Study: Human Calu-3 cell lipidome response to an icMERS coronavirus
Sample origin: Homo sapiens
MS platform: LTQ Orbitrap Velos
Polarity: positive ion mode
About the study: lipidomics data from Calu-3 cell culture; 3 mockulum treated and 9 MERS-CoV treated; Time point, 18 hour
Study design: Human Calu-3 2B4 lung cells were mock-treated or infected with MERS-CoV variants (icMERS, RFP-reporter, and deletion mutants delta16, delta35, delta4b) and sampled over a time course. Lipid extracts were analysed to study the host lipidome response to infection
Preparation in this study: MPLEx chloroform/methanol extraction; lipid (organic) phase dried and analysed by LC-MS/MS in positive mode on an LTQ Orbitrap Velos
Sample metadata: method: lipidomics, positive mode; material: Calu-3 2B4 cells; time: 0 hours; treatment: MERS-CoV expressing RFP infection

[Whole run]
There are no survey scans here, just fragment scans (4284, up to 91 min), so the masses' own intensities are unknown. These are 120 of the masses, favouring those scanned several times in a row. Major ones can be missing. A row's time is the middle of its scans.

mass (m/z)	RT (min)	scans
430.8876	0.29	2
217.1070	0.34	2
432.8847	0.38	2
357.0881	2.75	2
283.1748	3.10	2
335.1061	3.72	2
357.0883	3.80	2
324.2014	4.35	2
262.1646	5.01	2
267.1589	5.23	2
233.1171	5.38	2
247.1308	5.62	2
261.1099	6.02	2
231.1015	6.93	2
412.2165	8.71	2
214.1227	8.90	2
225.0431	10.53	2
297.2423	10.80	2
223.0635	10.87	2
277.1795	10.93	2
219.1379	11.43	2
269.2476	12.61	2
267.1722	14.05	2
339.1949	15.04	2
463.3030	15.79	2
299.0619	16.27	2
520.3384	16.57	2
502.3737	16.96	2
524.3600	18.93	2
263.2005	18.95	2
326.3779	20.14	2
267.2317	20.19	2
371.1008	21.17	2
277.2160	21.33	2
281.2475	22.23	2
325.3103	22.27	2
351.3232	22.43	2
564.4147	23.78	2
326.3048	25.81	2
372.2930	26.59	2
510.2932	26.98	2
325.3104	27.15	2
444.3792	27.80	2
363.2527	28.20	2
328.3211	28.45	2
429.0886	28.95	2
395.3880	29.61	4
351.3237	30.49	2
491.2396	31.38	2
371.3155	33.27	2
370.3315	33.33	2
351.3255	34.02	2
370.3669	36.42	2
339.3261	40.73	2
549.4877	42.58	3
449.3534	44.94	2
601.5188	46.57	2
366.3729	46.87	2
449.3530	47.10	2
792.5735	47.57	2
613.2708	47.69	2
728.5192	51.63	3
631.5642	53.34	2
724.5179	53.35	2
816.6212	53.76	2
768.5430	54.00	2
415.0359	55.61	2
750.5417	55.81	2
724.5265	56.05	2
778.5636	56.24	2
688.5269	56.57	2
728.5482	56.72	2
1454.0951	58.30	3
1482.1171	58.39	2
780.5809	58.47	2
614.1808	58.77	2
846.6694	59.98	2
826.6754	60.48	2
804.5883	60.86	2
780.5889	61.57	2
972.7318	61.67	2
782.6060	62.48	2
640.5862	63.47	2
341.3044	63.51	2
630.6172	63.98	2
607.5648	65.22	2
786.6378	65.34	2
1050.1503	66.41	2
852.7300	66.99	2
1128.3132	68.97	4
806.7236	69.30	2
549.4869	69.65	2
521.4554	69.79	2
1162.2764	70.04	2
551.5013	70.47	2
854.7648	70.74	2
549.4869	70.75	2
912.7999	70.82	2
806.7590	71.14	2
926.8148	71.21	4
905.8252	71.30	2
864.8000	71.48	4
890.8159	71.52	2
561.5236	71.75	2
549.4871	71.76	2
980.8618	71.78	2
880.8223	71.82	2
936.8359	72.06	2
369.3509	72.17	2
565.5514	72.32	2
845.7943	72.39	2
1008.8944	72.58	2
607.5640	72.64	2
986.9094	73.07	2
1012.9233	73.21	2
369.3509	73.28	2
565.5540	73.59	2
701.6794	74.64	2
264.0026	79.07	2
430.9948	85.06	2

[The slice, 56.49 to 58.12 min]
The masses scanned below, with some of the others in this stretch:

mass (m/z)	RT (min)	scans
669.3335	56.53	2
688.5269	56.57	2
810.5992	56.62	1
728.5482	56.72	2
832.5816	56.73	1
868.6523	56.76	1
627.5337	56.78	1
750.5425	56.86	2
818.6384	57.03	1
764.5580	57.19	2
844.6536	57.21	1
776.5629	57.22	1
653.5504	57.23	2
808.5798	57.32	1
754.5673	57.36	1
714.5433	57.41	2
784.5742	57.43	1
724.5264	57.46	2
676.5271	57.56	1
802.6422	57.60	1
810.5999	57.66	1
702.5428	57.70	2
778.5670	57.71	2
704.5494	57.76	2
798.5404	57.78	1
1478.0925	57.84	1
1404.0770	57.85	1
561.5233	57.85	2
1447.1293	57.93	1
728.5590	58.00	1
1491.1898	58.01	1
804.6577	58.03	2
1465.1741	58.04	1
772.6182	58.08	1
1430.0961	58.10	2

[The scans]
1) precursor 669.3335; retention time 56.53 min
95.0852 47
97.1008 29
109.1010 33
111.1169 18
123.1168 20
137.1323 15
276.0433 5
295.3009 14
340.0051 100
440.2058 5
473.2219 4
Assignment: By mass alone: 137.1323 C10H17+, 123.1168 C9H15+, 111.1169 C8H15+, 109.1010 C8H13+, 97.1008 C7H13+, 95.0852 C7H11+.

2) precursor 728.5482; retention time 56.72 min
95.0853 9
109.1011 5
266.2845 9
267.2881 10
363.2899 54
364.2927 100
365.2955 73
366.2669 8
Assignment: By mass alone: 109.1011 C8H13+, 95.0853 C7H11+.

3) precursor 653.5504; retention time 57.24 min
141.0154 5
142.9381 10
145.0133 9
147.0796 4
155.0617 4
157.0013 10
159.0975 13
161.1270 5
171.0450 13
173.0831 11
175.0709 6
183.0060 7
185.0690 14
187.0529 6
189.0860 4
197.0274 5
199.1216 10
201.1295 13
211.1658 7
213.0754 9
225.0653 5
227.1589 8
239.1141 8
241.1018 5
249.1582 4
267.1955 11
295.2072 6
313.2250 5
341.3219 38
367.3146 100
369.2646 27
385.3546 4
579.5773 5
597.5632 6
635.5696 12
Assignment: The ion is C43H73O4+. A better scan would help confirm this.

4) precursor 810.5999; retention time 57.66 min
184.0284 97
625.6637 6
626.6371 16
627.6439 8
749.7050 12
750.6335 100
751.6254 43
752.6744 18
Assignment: Tentative composition C46H85NO8P+.

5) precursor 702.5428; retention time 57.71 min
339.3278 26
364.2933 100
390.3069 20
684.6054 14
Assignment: Tentative composition C39H77NO7P+. A better scan would help confirm this. Some main peaks are unassigned, so the spectrum may be mixed.

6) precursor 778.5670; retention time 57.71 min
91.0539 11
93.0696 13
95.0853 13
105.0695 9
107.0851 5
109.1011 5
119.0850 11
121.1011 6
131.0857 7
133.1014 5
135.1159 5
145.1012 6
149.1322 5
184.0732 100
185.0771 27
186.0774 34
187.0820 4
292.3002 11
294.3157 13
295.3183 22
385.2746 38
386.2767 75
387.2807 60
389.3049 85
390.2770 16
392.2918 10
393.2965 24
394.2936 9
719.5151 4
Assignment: By mass alone: 145.1012 C11H13+, 133.1014 C10H13+, 131.0857 C10H11+, 121.1011 C9H13+, 119.0850 C9H11+, 109.1011 C8H13+, 107.0851 C8H11+, 105.0695 C8H9+, 95.0853 C7H11+, 93.0696 C7H9+, 91.0539 C7H7+.

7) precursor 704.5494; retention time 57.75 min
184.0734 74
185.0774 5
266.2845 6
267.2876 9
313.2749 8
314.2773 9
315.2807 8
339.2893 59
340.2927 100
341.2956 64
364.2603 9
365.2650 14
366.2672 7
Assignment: Tentative composition C39H77NO7P+. The selected precursor is its M+2 isotope peak.

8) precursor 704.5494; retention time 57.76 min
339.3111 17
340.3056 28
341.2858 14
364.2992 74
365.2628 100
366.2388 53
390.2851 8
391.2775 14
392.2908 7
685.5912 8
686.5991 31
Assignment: Tentative composition C39H77NO7P+. The selected precursor is its M+2 isotope peak.

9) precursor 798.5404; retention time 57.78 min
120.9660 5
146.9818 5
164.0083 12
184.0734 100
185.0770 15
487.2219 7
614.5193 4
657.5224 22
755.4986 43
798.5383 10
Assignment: The ion is C45H78NNaO7P+.
Fragment ions: m/z 146.9818 C2H5NaO4P+ | m/z 164.0083 C2H8NNaO4P+ | m/z 487.2219 C25H37NaO6P+ | m/z 755.4986 C43H73NaO7P+ (C2H5N lost) | m/z 798.5383 C45H78NNaO7P+ (precursor)

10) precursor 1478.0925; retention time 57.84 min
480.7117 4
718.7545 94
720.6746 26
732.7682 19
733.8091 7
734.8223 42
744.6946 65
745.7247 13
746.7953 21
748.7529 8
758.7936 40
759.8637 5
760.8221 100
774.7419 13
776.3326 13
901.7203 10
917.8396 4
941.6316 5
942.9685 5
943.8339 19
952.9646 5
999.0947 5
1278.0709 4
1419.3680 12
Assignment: Tentative composition C82H156N2NaO14P2+. Another ion of the same compound would help confirm this. Some main peaks are unassigned, so the spectrum may be mixed.

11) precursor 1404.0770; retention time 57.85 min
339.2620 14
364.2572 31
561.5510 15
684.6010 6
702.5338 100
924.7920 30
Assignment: Tentative composition C78H153N2O14P2+. Another ion of the same compound would help confirm this. Some main peaks are unassigned, so the spectrum may be mixed.

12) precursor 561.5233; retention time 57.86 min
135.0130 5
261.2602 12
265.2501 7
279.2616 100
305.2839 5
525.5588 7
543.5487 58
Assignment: Tentative composition C37H69O3+. A better scan would help confirm this. Some main peaks are unassigned, so the spectrum may be mixed.

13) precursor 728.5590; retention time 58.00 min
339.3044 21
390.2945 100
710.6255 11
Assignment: Tentative composition C41H79NO7P+. A better scan would help confirm this.

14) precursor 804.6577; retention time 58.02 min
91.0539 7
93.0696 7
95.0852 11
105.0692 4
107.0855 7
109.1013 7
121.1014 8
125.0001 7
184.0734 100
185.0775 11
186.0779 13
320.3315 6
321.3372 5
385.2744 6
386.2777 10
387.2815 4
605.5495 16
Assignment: By mass alone: 121.1014 C9H13+, 109.1013 C8H13+, 107.0855 C8H11+, 95.0852 C7H11+, 93.0696 C7H9+, 91.0539 C7H7+.

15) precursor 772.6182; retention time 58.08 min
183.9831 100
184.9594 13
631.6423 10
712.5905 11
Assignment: Tentative composition C44H87NO7P+. A better scan would help confirm this. Some main peaks are unassigned, so the spectrum may be mixed.

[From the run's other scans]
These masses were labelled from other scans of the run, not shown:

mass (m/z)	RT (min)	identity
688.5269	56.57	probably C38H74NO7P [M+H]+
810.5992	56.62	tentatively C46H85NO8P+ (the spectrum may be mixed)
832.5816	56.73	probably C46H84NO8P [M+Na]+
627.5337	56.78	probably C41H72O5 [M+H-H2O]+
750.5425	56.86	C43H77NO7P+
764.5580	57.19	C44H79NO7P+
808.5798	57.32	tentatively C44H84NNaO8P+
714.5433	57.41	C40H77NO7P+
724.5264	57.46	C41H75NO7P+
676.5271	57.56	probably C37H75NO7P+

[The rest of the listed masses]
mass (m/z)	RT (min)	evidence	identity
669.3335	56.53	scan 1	unassigned
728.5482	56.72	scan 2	unassigned
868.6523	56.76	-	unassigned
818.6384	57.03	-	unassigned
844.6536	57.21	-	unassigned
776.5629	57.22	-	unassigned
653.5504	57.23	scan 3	probably C43H73O4+
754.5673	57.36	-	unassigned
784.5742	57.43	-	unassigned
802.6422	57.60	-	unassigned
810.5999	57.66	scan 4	tentatively C46H85NO8P+
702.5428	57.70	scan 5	tentatively C39H77NO7P+ (the spectrum may be mixed)
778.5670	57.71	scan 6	unassigned
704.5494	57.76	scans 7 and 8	perhaps an isotope peak of C39H77NO7P+
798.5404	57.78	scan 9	C45H78NNaO7P+
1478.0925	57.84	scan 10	tentatively C82H156N2NaO14P2+ (the spectrum may be mixed)
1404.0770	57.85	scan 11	tentatively C78H153N2O14P2+ (the spectrum may be mixed)
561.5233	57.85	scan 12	tentatively C37H69O3+ (the spectrum may be mixed)
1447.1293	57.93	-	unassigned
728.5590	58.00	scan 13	tentatively C41H79NO7P+
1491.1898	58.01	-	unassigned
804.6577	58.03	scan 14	unassigned
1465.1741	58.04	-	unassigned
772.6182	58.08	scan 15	tentatively C44H87NO7P+ (the spectrum may be mixed)
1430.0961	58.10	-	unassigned